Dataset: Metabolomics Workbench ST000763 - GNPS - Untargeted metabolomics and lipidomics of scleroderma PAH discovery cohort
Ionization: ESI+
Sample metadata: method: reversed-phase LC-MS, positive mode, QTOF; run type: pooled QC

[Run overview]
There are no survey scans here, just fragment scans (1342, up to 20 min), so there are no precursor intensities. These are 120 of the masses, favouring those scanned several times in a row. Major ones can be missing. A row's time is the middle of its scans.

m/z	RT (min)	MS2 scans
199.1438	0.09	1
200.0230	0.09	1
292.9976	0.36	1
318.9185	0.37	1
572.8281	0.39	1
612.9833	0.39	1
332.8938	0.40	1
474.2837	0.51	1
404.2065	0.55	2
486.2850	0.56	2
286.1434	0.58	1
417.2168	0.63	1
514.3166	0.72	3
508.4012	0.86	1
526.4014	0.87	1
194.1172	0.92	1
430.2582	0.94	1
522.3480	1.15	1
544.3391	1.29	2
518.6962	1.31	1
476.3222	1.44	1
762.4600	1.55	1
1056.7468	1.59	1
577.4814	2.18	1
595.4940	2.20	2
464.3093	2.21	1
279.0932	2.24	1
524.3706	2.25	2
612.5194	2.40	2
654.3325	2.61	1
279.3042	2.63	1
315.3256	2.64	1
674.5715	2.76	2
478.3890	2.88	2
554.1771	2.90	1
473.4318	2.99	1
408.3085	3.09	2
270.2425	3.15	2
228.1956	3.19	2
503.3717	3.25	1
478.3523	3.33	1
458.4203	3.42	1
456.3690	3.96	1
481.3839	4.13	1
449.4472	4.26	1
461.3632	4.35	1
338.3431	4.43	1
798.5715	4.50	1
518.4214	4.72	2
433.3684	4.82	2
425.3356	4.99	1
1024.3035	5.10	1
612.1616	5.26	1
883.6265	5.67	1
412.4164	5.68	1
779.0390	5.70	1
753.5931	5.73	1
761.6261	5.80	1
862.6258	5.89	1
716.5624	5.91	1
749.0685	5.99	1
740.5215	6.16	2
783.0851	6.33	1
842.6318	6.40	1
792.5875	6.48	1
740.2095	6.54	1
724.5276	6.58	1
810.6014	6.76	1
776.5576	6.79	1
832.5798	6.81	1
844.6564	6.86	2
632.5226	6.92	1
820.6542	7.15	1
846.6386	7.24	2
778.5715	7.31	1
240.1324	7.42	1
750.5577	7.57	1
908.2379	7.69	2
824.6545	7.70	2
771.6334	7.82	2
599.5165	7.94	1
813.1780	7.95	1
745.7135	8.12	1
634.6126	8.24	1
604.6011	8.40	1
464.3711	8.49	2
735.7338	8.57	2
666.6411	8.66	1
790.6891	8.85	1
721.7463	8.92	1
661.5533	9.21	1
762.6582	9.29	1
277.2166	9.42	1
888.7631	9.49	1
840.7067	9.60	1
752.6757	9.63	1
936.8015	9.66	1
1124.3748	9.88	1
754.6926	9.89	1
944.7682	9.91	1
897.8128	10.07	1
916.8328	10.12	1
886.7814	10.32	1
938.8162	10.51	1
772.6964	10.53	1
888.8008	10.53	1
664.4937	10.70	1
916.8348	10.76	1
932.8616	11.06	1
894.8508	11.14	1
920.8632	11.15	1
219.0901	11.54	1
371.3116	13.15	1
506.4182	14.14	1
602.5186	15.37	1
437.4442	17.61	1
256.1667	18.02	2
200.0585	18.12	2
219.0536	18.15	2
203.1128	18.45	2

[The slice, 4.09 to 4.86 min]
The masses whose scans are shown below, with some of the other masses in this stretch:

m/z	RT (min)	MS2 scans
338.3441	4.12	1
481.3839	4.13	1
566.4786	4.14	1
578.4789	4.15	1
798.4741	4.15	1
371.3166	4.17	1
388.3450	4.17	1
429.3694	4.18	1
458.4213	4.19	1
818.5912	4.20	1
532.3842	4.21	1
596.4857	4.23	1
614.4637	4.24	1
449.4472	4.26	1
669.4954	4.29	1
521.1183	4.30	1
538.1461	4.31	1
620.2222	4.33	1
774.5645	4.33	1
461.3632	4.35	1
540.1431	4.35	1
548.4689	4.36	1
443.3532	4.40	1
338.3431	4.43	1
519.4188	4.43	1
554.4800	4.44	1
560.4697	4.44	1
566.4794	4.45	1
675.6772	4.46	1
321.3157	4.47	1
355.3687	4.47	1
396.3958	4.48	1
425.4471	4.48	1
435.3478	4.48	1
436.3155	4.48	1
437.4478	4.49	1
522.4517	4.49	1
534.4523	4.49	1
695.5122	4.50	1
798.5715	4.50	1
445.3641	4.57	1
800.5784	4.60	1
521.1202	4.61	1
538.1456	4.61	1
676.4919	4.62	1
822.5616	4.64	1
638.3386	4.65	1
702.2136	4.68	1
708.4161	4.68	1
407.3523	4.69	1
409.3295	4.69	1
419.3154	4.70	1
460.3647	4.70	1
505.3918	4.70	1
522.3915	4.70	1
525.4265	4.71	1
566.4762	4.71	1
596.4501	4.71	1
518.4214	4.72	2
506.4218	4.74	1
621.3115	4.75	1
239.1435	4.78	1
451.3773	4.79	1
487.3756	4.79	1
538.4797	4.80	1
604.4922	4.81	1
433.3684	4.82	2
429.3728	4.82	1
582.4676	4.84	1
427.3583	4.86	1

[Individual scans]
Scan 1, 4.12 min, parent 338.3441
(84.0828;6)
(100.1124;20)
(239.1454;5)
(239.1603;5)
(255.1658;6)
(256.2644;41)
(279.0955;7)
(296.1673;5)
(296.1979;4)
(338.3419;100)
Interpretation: By mass alone: 100.1124 C6H14N+.

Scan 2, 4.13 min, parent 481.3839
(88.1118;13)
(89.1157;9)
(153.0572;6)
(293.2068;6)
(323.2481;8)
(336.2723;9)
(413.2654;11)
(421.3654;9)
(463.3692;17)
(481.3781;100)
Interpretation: Precursor loses C2H4O2 to 421.3654. By mass alone: 88.1118 C5H14N+.

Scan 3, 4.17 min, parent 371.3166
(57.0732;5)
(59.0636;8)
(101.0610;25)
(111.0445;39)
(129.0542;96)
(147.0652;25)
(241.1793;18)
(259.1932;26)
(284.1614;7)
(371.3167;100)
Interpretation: Ion formula C22H43O4+; adduct and structure open. This scan alone may not settle the call.
Fragment ions: 371.3167 = C22H43O4+ (precursor); 241.1793 = C14H25O3+; 147.0652 = C6H11O4+; 129.0542 = C6H9O3+; 111.0445 = C6H7O2+

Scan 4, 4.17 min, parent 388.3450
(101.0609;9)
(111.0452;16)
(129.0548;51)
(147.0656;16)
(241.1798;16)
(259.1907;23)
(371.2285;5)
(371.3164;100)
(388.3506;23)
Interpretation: [M+NH4]+ of C22H42O4, probably Di(2-ethylhexyl) adipate, CCCCC(CC)COC(=O)CCCCC(=O)OCC(CC)CCCC. Likely class: Fatty Acyls.
Fragment ions: 371.3164 = C22H43O4+ loss of NH3; 259.1907 = C14H27O4+ from *OC(=O)CCCCC(=O)OCC(CC)CCCC; 147.0656 = C6H11O4+; 129.0548 = C6H9O3+
Candidates for C22H42O4 [M+NH4]+, with the chance of each: Di(2-ethylhexyl) adipate, CCCCC(CC)COC(=O)CCCCC(=O)OCC(CC)CCCC, p=85%; Dioctyl adipate, CCCCCCCCOC(=O)CCCCC(=O)OCCCCCCCC, p=7%; not listed, p=8%

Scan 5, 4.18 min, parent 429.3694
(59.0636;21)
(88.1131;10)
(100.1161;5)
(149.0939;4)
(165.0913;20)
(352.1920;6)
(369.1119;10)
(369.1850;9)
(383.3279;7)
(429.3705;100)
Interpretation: Tentative composition C24H49N2O4+. Another ion of the same compound would help confirm this.

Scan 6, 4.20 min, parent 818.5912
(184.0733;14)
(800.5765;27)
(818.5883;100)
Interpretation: Tentative composition C44H85NO10P+. Likely class: Glycerophospholipids.
Fragment ions: 818.5883 = C44H85NO10P+ (precursor); 800.5765 = C44H83NO9P+ loss of H2O; 184.0733 = C5H15NO4P+

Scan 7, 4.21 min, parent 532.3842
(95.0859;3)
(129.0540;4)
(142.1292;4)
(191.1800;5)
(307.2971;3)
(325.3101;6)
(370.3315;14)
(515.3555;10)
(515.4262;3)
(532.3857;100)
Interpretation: Precursor loses C6H10O5 to 370.3315. By mass alone: 95.0859 C7H11+.

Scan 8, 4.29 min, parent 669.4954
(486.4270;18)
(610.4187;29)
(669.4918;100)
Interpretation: Tentatively the lipid SM 30:1;O2 (C35H71N2O6P, [M+Na]+).
Fragment ions: 669.4918 = C35H71N2NaO6P+ (precursor); 610.4187 = C32H62NNaO6P+ loss of C3H9N; 486.4270 = C30H57NNaO2+

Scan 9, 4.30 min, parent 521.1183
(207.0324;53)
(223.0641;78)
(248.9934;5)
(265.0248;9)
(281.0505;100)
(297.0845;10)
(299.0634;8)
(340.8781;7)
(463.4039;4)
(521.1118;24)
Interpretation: Likely siloxane background ion.

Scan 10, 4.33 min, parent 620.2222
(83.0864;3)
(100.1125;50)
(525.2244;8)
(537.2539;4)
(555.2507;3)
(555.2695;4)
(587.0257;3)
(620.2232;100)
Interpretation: By mass alone: 100.1125 C6H14N+, 83.0864 C6H11+.

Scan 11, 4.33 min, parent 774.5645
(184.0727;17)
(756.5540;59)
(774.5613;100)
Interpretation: Tentatively the lipid PS O-36:2 (C42H80NO9P, [M+H]+).
Fragment ions: 774.5613 = C42H81NO9P+ (precursor); 756.5540 = C42H79NO8P+ loss of H2O; 184.0727 = C5H15NO4P+

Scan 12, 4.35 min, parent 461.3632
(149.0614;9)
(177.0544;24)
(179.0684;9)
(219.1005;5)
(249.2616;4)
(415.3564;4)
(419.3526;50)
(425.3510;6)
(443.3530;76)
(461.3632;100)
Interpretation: Likely formula C29H48O4 ([M+H]+, ion C29H49O4+).
Fragment ions: 461.3632 = C29H49O4+ (precursor); 443.3530 = C29H47O3+ loss of H2O; 419.3526 = C27H47O3+ loss of C2H2O; 415.3564 = C28H47O2+ loss of CH2O2; 219.1005 = C13H15O3+; 177.0544 = C10H9O3+
Candidates for C29H48O4 [M+H]+, with the chance of each: Cc1c(O)c(C)c(C(=O)O)c2c1CCC(C)(CCCC(C)CCCC(C)CCCC(C)C)O2, p=6%; Cc1c(C)c2c(c(C(=O)O)c1O)CCC(C)(CCCC(C)CCCC(C)CCCC(C)C)O2, p=5%; not listed, p=89%

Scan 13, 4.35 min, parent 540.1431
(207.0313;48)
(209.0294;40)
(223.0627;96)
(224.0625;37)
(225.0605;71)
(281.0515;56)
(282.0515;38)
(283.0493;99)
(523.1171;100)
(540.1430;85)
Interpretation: Precursor loses NH3 to 523.1171.

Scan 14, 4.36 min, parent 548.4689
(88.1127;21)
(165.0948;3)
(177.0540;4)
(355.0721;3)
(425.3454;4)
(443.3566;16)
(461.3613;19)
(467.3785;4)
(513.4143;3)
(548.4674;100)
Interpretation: Tentative composition C34H62NO4+.
Fragment ions: 548.4674 = C34H62NO4+ (precursor); 461.3613 = C29H49O4+ loss of C5H13N; 177.0540 = C10H9O3+

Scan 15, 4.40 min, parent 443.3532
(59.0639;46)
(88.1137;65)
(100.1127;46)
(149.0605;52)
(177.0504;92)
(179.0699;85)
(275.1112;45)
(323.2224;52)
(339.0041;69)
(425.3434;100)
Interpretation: Precursor loses H2O to 425.3434. By mass alone: 100.1127 C6H14N+.

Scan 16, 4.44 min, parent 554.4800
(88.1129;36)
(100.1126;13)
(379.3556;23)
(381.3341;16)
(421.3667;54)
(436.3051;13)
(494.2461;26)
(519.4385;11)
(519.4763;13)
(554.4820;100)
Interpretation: By mass alone: 100.1126 C6H14N+, 88.1129 C5H14N+.

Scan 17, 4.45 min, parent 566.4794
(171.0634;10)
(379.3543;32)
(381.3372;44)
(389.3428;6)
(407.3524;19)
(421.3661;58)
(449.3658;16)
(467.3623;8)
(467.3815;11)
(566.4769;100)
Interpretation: Tentative composition C34H64NO5+.
Fragment ions: 566.4769 = C34H64NO5+ (precursor); 467.3623 = C27H49NO5+•; 421.3661 = C27H49O3+; 407.3524 = C26H47O3+; 389.3428 = C26H45O2+; 381.3372 = C24H45O3+

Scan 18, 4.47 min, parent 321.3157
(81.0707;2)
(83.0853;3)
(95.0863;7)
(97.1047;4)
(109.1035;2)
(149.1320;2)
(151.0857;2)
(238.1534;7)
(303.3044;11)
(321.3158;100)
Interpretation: Ion formula C22H41O+; adduct and structure open. This scan alone may not settle the call.

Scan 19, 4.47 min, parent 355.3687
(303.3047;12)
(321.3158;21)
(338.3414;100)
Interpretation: Tentative composition C22H47N2O+.
Fragment ions: 338.3414 = C22H44NO+ loss of NH3

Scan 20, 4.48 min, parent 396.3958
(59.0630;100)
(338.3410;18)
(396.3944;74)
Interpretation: Tentative composition C24H50N3O+. Another ion of the same compound would help confirm this. Much of the strong signal is not assigned to this ion.

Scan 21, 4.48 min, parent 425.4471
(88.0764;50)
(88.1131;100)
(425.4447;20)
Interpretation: Tentative composition C27H57N2O+.
Fragment ions: 425.4447 = C27H57N2O+ (precursor); 88.1131 = C5H14N+; 88.0764 = C4H10NO+

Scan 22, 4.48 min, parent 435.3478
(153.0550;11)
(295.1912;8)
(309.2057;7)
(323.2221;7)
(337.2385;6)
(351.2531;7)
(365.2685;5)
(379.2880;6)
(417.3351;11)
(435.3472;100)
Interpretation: Tentative composition C27H47O4+.
Fragment ions: 435.3472 = C27H47O4+ (precursor); 417.3351 = C27H45O3+ loss of H2O; 365.2685 = C22H37O4+ loss of C5H10; 351.2531 = C21H35O4+ loss of C6H12; 337.2385 = C20H33O4+ loss of C7H14; 323.2221 = C19H31O4+; 309.2057 = C18H29O4+; 295.1912 = C17H27O4+; 153.0550 = C8H9O3+

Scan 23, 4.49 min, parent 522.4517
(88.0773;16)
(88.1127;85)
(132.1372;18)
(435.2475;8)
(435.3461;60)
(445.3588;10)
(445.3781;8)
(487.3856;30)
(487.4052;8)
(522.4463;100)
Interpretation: By mass alone: 132.1372 C7H18NO+, 88.1127 C5H14N+.

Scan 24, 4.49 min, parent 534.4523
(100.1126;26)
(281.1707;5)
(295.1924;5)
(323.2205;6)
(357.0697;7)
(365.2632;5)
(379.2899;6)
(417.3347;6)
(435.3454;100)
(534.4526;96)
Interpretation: Candidate ion formulas, none certain: C33H60NO4+, score 0.70. If C33H60NO4+: fragment formulas: 435.3454 C27H47O4+, 417.3347 C27H45O3+, 323.2205 C19H31O4+.

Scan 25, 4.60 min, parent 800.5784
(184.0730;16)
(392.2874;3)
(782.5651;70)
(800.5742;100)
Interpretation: Tentatively the lipid PC 36:3;O (C44H82NO9P, [M+H]+).
Fragment ions: 800.5742 = C44H83NO9P+ (precursor); 782.5651 = C44H81NO8P+ loss of H2O; 184.0730 = C5H15NO4P+

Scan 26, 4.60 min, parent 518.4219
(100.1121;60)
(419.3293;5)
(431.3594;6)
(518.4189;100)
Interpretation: By mass alone: 100.1121 C6H14N+. Candidate ion formulas, none certain: C32H56NO4+, score 0.20.

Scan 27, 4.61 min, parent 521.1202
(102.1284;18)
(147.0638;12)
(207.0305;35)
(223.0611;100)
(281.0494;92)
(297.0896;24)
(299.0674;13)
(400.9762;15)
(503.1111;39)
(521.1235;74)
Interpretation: Likely siloxane background ion.

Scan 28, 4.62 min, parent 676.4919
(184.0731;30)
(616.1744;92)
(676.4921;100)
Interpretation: Tentative composition C36H71NO8P+.

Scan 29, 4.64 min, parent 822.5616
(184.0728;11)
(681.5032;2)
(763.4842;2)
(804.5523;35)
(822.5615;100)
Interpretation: Elutes with scan 25, and together they fit one molecule, C44H82NO9P, as [M+H]+ there and [M+Na]+ here. Going by this scan only: Likely the lipid PC 38:6;O (C46H80NO9P, [M+H]+).
Fragment ions: 822.5615 = C46H81NO9P+ (precursor); 804.5523 = C46H79NO8P+ loss of H2O; 184.0728 = C5H15NO4P+

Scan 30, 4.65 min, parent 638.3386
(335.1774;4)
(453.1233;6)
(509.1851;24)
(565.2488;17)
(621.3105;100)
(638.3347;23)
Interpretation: Tentative composition C33H54NO7P2+.
Fragment ions: 638.3347 = C33H54NO7P2+ (precursor); 621.3105 = C33H51O7P2+ loss of NH3; 565.2488 = C29H43O7P2+ loss of C4H11N; 509.1851 = C25H35O7P2+; 453.1233 = C21H27O7P2+
Candidates for C33H50O7P2 [M+NH4]+, with the chance of each: CC(C)(C)c1ccc(OP2OCC3(CO2)COP(=O)(Oc2ccc(C(C)(C)C)cc2C(C)(C)C)OC3)c(C(C)(C)C)c1, p=39%; not listed, p=61%

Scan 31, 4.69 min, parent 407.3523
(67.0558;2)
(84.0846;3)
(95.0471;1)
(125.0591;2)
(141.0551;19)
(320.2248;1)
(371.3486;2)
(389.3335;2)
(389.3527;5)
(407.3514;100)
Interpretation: By mass alone: 141.0551 C7H9O3+.

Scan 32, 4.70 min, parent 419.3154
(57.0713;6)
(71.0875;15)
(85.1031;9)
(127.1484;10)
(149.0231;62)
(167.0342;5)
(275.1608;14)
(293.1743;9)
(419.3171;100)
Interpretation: Likely Diisononyl phthalate, CC(C)CCCCCCOC(=O)c1ccccc1C(=O)OCCCCCCC(C)C or a close isomer (C26H42O4, [M+H]+). Likely class: Benzene and substituted derivatives.
Fragment ions: 419.3171 = C26H43O4+ (precursor); 293.1743 = C17H25O4+; 167.0342 = C8H7O4+; 149.0231 = C8H5O3+; 127.1484 = C9H19+

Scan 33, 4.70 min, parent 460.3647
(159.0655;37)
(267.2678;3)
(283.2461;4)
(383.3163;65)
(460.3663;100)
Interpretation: Tentative composition C25H50NO6+.
Fragment ions: 460.3663 = C25H50NO6+ (precursor); 383.3163 = C23H43O4+ loss of C2H7NO2; 267.2678 = C18H35O+; 159.0655 = C7H11O4+

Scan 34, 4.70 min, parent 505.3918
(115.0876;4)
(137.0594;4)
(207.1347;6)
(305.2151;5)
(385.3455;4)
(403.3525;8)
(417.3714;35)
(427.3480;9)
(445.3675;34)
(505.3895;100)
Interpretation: Tentative composition C31H53O5+. This scan alone may not settle the call.
Fragment ions: 505.3895 = C31H53O5+ (precursor); 445.3675 = C29H49O3+ loss of C2H4O2; 417.3714 = C28H49O2+ loss of C3H4O3; 385.3455 = C27H45O+; 137.0594 = C8H9O2+

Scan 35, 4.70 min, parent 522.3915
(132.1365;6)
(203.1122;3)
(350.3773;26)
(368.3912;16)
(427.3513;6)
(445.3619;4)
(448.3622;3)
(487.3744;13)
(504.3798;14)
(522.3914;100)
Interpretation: Ion formula C27H57NO6P+; adduct and structure open. This scan alone may not settle the call.

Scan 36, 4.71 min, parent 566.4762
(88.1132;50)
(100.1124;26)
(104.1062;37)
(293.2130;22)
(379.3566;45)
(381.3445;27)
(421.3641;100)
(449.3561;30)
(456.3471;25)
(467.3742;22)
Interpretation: By mass alone: 104.1062 C5H14NO+, 100.1124 C6H14N+.

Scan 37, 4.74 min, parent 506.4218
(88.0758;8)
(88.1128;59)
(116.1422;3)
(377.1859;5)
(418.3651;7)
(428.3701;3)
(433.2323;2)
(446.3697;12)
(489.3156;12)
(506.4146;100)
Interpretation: By mass alone: 88.1128 C5H14N+, 88.0758 C4H10NO+.

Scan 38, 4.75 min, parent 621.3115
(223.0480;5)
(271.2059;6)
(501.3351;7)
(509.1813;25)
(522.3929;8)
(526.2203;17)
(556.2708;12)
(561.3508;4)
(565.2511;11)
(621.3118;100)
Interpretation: Ion formula C33H51O7P2+; adduct and structure open. This scan alone may not settle the call.

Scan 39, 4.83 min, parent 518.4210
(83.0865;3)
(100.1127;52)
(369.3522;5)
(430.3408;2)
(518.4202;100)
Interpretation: Candidate ion formulas, none certain: C32H56NO4+, score 0.66; C29H60NO4S+, score 0.09. If C32H56NO4+: fragments: 369.3522 C27H45+, 100.1127 C6H14N+, 83.0865 C6H11+.

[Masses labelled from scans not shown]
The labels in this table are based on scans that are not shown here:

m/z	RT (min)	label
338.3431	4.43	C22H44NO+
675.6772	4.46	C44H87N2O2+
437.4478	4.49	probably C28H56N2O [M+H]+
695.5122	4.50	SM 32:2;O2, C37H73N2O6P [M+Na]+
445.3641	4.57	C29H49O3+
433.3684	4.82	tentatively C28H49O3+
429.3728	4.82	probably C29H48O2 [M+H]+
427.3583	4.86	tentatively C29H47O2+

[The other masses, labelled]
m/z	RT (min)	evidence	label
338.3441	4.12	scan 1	unknown
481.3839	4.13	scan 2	unknown
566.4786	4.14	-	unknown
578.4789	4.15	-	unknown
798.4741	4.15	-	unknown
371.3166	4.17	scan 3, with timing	probably [M+H]+ of the molecule that gives 388.3450 (likely Di(2-ethylhexyl) adipate), usually a lab contaminant
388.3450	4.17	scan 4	likely Di(2-ethylhexyl) adipate, C22H42O4 [M+NH4]+, usually a lab contaminant
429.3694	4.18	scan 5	tentatively C24H49N2O4+
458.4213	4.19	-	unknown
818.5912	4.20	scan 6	tentatively C44H85NO10P+
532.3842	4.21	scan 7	unknown
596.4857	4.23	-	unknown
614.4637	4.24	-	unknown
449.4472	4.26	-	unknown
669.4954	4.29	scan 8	tentatively SM 30:1;O2, C35H71N2O6P [M+Na]+
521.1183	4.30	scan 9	probably a siloxane background ion
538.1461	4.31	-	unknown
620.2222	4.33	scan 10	unknown
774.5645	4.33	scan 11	tentatively PS O-36:2, C42H80NO9P [M+H]+
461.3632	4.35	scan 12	probably C29H48O4 [M+H]+
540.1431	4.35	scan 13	unknown
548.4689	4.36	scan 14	tentatively C34H62NO4+
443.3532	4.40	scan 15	unknown
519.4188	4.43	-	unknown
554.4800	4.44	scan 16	unknown
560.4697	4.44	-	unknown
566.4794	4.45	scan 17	tentatively C34H64NO5+
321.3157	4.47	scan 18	probably C22H41O+
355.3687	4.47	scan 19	tentatively C22H47N2O+
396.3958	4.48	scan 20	tentatively C24H50N3O+ (the spectrum may be mixed)
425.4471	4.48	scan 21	tentatively C27H57N2O+
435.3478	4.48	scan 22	tentatively C27H47O4+
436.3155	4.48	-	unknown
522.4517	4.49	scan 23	unknown
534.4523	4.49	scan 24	unknown
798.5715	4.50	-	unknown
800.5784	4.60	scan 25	tentatively PC 36:3;O, C44H82NO9P [M+H]+
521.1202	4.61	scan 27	probably a siloxane background ion
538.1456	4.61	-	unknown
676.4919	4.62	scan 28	tentatively C36H71NO8P+
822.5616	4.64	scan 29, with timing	likely PC 38:6;O, C46H80NO9P [M+H]+, though it may just be [M+Na]+ of the molecule that gives 800.5784 (tentatively PC 36:3;O)
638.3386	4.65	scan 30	tentatively C33H54NO7P2+
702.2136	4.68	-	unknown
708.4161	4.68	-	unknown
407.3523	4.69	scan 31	unknown
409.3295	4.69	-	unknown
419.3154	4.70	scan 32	likely Diisononyl phthalate or an isomer, C26H42O4 [M+H]+, usually a lab contaminant
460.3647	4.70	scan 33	tentatively C25H50NO6+
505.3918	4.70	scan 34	tentatively C31H53O5+
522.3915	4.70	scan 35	probably C27H57NO6P+
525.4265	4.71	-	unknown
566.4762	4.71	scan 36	unknown
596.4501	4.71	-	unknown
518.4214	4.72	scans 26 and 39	unknown
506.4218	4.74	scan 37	unknown
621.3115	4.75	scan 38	probably C33H51O7P2+
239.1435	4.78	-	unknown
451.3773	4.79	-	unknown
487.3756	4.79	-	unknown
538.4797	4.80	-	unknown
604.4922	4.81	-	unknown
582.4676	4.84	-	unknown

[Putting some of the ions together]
- At 4.17 min, 2 masses probably come from one molecule, likely Di(2-ethylhexyl) adipate (C22H42O4), usually a lab contaminant: 388.3450 [M+NH4]+ and 371.3166 [M+H]+.